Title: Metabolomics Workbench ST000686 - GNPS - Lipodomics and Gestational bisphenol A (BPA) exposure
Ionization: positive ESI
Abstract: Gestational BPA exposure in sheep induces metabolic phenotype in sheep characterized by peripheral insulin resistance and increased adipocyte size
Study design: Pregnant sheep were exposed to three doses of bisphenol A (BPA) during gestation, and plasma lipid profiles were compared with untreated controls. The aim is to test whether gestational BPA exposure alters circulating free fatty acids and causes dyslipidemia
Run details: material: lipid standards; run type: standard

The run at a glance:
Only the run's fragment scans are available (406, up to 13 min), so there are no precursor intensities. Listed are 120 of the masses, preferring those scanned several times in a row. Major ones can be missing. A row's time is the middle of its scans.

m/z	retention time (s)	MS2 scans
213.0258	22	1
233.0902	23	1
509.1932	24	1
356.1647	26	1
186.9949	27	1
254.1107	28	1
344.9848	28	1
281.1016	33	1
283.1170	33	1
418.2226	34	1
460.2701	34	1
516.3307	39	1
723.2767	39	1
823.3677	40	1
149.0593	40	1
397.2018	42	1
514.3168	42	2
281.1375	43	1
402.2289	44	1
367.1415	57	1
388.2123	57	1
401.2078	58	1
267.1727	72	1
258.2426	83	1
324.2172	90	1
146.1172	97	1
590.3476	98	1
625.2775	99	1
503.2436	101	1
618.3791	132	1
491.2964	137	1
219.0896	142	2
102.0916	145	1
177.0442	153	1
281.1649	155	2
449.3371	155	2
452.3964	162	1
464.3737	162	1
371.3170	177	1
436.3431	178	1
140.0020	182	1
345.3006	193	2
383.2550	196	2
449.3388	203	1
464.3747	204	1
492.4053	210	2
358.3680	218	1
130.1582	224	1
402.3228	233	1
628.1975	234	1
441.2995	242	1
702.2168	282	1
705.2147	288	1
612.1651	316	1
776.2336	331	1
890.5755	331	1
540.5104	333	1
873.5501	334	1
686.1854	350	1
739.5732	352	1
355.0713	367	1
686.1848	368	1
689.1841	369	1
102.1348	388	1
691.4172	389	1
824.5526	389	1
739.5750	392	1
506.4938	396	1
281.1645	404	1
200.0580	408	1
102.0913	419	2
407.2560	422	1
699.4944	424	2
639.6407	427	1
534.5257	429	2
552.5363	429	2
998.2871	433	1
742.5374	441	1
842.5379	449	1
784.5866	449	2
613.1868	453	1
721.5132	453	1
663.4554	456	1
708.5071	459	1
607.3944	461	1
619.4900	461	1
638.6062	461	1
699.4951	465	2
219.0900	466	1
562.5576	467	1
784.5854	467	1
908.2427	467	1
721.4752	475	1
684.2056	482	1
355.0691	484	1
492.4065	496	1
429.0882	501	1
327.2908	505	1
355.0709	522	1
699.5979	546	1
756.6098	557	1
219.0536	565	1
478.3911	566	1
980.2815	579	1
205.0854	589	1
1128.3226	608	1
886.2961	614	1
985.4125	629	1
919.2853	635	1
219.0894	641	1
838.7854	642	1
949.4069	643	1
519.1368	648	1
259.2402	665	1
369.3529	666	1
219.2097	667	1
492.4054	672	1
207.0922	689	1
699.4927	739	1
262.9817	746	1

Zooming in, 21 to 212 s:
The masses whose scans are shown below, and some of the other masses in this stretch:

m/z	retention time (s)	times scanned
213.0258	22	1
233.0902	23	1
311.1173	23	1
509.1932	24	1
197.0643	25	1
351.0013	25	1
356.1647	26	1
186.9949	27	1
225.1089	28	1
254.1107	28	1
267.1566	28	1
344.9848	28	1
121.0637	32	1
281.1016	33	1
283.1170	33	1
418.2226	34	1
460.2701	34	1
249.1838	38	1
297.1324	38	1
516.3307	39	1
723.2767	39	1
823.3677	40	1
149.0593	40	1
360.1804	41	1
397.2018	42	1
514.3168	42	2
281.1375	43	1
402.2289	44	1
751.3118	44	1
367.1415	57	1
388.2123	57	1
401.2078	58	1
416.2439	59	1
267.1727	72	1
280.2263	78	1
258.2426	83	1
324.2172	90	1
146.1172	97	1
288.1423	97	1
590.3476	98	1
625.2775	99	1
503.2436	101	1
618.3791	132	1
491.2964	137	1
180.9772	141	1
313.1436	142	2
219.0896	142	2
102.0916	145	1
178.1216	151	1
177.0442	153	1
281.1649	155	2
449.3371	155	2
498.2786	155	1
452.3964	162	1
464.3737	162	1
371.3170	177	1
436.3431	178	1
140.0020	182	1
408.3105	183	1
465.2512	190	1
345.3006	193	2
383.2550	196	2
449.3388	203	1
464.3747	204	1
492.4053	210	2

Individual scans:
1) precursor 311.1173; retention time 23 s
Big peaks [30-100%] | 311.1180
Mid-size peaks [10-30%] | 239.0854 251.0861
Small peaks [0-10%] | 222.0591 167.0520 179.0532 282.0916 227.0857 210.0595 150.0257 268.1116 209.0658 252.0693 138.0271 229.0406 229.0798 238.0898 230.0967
Tentative composition C8H16N8NaO4+.
Peak assignments:
- 138.0271 = C3H5N3NaO2+ (C5H11N5O2 lost)
- 222.0591 = C6H9N5NaO3+ (C2H7N3O lost)
- 238.0898 = C7H13N5NaO3+ (CH3N3O lost)
- 239.0854 = C6H12N6NaO3+ (C2H4N2O lost)
- 251.0861 = C7H12N6NaO3+ (CH4N2O lost)
- 252.0693 = C7H11N5NaO4+ (CH5N3 lost)
- 268.1116 = C7H15N7NaO3+ (HNCO lost)
- 282.0916 = C7H13N7NaO4+ (CH3N lost)
- 311.1180 = C8H16N8NaO4+ precursor
Candidates for C8H16N8O4 [M+Na]+, with the chance of each:
- O=C1NCNC(=O)NCNC(=O)NCNC(=O)NCN1 (in silico): 0.17
- other: 0.83

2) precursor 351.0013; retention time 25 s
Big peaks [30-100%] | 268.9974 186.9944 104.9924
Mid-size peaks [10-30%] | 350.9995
Reads as salt cluster ion (C8H12O8Na5+).

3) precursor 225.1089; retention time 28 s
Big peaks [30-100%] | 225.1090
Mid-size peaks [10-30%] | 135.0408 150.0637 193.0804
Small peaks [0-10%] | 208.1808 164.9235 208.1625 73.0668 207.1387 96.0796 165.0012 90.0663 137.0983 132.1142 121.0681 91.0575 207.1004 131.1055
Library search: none. No confident formula. Precursor loses CH4O to 193.0804. Low-mass fragments fit 132.1142 C5H14N3O+.

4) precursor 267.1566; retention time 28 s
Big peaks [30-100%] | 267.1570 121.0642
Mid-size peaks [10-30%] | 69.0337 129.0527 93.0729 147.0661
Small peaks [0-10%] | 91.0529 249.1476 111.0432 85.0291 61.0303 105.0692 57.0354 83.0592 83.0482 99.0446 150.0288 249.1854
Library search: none. No confident formula. Low-mass fragments fit 85.0291 C4H5O2+.

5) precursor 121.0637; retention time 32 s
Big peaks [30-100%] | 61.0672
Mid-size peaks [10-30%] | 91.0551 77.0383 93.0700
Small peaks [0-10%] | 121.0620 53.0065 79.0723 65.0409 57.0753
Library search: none. No confident formula. Low-mass fragments fit 93.0700 C7H9+, 77.0383 C6H5+.

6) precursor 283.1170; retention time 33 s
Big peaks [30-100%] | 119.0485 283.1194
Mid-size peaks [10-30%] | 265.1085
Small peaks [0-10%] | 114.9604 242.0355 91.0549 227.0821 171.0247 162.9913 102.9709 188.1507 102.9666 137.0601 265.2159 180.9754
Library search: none. Tentative formulas, best first: C14H19O6+, score 0.83. If right, neutral C14H18O6, [M+H]+. If C14H19O6+: fragments: 265.1085 C14H17O5+, 137.0601 C8H9O2+, 119.0485 C8H7O+, 91.0549 C7H7+.

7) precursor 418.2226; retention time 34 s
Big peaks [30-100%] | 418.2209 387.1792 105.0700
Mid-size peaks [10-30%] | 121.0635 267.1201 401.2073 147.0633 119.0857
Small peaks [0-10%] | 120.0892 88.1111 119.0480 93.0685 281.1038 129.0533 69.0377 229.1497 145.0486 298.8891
Tentative composition C23H32NO6+. The call may need more than this one scan.
Peak assignments:
- 93.0685 = C7H9+
- 105.0700 = C8H9+
- 119.0480 = C8H7O+
- 119.0857 = C9H11+
- 121.0635 = C8H9O+
- 129.0533 = C6H9O3+
- 145.0486 = C6H9O4+
- 147.0633 = C6H11O4+
- 267.1201 = C14H19O5+ (C9H13NO lost)
- 387.1792 = C22H27O6+ (CH5N lost)
- 418.2209 = C23H32NO6+ precursor
Candidates for C23H28O6 [M+NH4]+, with the chance of each:
- Cc1ccc(C2OCC3OC(c4ccc(C)c(C)c4)OC(C(O)CO)C3O2)cc1: 0.05
- CCc1ccc(C2OC3COC(c4ccc(C)cc4)OC3C(C(O)CO)O2)cc1: 0.04
- Cc1ccc(C2OC3COC(c4ccc(C)c(C)c4)OC3C(C(O)CO)O2)cc1: 0.03
- other: 0.88

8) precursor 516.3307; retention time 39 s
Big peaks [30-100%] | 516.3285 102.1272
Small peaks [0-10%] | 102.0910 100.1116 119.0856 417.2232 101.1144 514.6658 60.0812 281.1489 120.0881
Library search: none. No confident formula. Low-mass fragments fit 119.0856 C9H11+, 102.1272 C6H16N+, 100.1116 C6H14N+.

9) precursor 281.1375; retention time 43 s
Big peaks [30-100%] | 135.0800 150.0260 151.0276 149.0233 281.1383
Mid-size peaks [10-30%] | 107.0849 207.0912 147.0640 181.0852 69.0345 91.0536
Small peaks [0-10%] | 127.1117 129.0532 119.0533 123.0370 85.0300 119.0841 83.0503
C15H21O5+; most likely C15H20O5 as [M+H]+. No structure assigned.
Peak assignments:
- 69.0345 = C4H5O+
- 83.0503 = C5H7O+ (C10H14O4 lost)
- 91.0536 = C7H7+ (C8H14O5 lost)
- 107.0849 = C8H11+ (C7H10O5 lost)
- 119.0841 = C9H11+ (C6H10O5 lost)
- 127.1117 = C8H15O+ (C7H6O4 lost)
- 129.0532 = C6H9O3+ (C9H12O2 lost)
- 135.0800 = C9H11O+ (C6H10O4 lost)
- 147.0640 = C6H11O4+ (C9H10O lost)
- 149.0233 = C8H5O3+ (C7H16O2 lost)
- 181.0852 = C10H13O3+ (C5H8O2 lost)
- 281.1383 = C15H21O5+ precursor

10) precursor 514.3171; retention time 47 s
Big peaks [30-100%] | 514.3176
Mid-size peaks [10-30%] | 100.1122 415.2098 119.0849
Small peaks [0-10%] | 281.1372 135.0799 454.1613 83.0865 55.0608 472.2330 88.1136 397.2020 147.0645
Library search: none. Tentative formulas, best first: C30H44NO6+, score 0.33. Low-mass fragments fit 100.1122 C6H14N+, 83.0865 C6H11+.

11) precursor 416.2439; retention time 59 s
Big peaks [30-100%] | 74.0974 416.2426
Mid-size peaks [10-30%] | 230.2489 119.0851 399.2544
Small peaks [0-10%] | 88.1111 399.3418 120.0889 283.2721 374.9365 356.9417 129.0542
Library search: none. Tentative formulas, best first: C24H34NO5+, score 0.45. Low-mass fragments fit 119.0851 C9H11+, 88.1111 C5H14N+, 74.0974 C4H12N+.

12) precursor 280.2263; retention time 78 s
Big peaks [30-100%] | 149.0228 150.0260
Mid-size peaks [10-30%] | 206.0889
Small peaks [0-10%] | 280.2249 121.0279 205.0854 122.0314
Tentative composition C15H31NNaO2+. This ion alone may not settle the call. Some main peaks are unassigned, so the spectrum may be mixed.

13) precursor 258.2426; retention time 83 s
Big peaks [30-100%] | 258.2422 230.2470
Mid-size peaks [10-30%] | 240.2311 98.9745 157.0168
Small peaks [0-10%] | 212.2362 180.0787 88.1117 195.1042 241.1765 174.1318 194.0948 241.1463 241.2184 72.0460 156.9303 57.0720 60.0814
Tentative composition C15H32NO2+.
Peak assignments:
- 88.1117 = C5H14N+ (C10H18O2 lost)
- 212.2362 = C14H30N+ (CH2O2 lost)
- 230.2470 = C14H32NO+ (CO lost)
- 240.2311 = C15H30NO+ (H2O lost)
- 258.2422 = C15H32NO2+ precursor

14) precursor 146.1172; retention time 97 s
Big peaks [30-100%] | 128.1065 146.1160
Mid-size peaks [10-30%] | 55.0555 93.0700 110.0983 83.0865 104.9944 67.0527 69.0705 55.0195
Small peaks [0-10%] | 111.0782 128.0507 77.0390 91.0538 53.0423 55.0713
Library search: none. Tentative formulas, best first: C7H16NO2+, score 0.95. If right, neutral C7H15NO2, [M+H]+. If C7H16NO2+: fragments: 128.1065 C7H14NO+, 93.0700 C7H9+, 83.0865 C6H11+, 77.0390 C6H5+, 69.0705 C5H9+, 67.0527 C5H7+, 55.0555 C4H7+. Precursor loses H2O to 128.1065.

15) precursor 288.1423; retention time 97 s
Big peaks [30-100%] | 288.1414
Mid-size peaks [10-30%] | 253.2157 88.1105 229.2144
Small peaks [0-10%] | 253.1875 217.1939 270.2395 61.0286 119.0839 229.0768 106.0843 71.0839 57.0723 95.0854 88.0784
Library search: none. No confident formula. Low-mass fragments fit 88.1105 C5H14N+, 71.0839 C5H11+, 61.0286 C2H5O2+.

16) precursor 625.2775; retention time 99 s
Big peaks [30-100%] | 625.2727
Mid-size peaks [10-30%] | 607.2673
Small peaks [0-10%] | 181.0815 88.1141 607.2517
Tentative composition C38H41O8+. This ion alone may not settle the call.

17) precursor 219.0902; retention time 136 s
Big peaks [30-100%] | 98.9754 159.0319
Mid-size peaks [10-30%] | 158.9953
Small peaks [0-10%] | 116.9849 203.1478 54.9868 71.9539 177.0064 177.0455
Likely metal adduct ion.

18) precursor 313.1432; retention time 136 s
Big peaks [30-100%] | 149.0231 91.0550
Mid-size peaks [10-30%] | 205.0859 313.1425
Likely Benzyl butyl phthalate, CCCCOC(=O)c1ccccc1C(=O)OCc1ccccc1 or a close isomer (C19H20O4, [M+H]+). Class: Benzene and substituted derivatives.
Peak assignments:
- 91.0550 = C7H7+
- 149.0231 = C8H5O3+ (C11H16O lost)
- 205.0859 = C12H13O3+ (C7H8O lost)
- 313.1425 = C19H21O4+ precursor

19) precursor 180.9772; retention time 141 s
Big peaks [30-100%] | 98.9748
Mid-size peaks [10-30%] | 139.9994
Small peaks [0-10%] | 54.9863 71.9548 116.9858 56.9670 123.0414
Likely inorganic or metal-containing ion.

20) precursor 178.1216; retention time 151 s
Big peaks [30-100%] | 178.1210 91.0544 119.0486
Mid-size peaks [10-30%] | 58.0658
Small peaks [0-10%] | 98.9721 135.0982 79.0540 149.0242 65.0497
C11H16NO+; most likely C11H15NO as [M+H]+. No structure assigned.
Peak assignments:
- 58.0658 = C3H8N+ (C8H8O lost)
- 91.0544 = C7H7+ (C4H9NO lost)
- 119.0486 = C8H7O+ (C3H9N lost)
- 178.1210 = C11H16NO+ precursor

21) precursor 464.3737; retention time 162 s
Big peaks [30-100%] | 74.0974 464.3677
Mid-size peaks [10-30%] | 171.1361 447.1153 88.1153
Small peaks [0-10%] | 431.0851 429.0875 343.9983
Tentative composition C28H50NO4+. Class: Steroids and steroid derivatives.
Peak assignments:
- 74.0974 = C4H12N+
- 171.1361 = C10H19O2+
- 464.3677 = C28H50NO4+ precursor

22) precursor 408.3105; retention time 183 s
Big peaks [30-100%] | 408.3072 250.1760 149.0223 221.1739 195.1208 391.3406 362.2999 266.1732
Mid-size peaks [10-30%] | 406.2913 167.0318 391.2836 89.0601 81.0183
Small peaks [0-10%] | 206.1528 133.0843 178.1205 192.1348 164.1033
Tentative composition C22H43NNaO4+.
Peak assignments:
- 164.1033 = C8H15NNaO+
- 192.1348 = C10H19NNaO+
- 206.1528 = C13H20NO+
- 221.1739 = C11H25O4+ (C11H18NNa lost)
- 250.1760 = C13H25NNaO2+ (C9H18O2 lost)
- 266.1732 = C13H25NNaO3+ (C9H18O lost)
- 362.2999 = C21H41NNaO2+ (CH2O2 lost)
- 391.2836 = C22H40NaO4+ (NH3 lost)
- 408.3072 = C22H43NNaO4+ precursor

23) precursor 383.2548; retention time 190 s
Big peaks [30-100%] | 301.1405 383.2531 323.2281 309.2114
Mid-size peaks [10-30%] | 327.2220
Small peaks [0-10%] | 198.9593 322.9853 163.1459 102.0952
The ion is C20H40KO4+. This ion alone may not settle the call.

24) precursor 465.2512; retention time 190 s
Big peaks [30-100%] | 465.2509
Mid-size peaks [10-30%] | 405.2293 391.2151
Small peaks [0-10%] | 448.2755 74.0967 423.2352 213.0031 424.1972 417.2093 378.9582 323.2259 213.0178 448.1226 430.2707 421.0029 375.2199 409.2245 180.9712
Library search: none. No confident formula. Precursor loses C2H4O2 to 405.2293. Low-mass fragments fit 74.0967 C4H12N+.

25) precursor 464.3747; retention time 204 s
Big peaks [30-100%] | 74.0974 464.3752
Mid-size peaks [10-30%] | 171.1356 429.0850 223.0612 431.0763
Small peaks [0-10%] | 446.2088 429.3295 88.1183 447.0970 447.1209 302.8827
Tentative composition C28H50NO4+. Class: Steroids and steroid derivatives. A better scan would help confirm this.
Peak assignments:
- 74.0974 = C4H12N+
- 464.3752 = C28H50NO4+ precursor

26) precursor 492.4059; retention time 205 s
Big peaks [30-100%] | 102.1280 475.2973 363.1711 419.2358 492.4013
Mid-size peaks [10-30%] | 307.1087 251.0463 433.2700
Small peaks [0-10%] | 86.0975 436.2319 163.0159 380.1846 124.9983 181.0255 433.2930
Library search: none. No confident formula. Low-mass fragments fit 102.1280 C6H16N+, 86.0975 C5H12N+.

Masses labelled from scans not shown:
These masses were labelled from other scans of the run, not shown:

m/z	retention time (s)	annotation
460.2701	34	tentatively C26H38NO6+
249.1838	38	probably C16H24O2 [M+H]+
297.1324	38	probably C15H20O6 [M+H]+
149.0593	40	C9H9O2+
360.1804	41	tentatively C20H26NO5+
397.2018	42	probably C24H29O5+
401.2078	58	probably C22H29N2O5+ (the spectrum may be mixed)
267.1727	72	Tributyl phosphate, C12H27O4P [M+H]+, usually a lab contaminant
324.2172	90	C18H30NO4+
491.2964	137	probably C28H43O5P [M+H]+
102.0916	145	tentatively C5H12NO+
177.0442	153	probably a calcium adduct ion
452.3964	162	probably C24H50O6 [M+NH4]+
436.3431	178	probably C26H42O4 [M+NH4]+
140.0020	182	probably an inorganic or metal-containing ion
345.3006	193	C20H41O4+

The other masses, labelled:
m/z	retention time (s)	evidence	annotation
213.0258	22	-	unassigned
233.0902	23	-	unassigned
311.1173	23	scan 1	tentatively C8H16N8NaO4+
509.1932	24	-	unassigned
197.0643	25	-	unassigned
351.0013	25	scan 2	probably a salt cluster ion
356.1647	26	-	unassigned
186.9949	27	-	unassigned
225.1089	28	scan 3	unassigned
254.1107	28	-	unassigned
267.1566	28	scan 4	unassigned
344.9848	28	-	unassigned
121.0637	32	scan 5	unassigned
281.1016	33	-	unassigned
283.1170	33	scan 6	unassigned
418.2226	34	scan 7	tentatively C23H32NO6+
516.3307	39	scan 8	unassigned
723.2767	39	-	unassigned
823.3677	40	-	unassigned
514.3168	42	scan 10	unassigned
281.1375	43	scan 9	probably C15H20O5 [M+H]+
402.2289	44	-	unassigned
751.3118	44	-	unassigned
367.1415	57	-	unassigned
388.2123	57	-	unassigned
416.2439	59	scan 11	unassigned
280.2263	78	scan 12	tentatively C15H31NNaO2+ (the spectrum may be mixed)
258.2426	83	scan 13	tentatively C15H32NO2+
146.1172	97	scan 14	unassigned
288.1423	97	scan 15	unassigned
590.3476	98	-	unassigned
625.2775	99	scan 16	tentatively C38H41O8+
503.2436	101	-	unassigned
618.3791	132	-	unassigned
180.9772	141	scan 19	probably an inorganic or metal-containing ion
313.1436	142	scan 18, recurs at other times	likely Benzyl butyl phthalate or an isomer, C19H20O4 [M+H]+, usually a lab contaminant (perhaps background, or a peak's tail)
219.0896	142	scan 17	probably a metal adduct ion
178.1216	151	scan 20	probably C11H15NO [M+H]+
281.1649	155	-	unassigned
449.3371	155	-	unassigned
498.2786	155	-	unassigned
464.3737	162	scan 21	tentatively C28H50NO4+
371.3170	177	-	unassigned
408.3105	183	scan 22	tentatively C22H43NNaO4+
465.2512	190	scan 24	unassigned
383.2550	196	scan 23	probably C20H40KO4+
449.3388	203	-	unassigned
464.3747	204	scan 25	tentatively C28H50NO4+
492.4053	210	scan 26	unassigned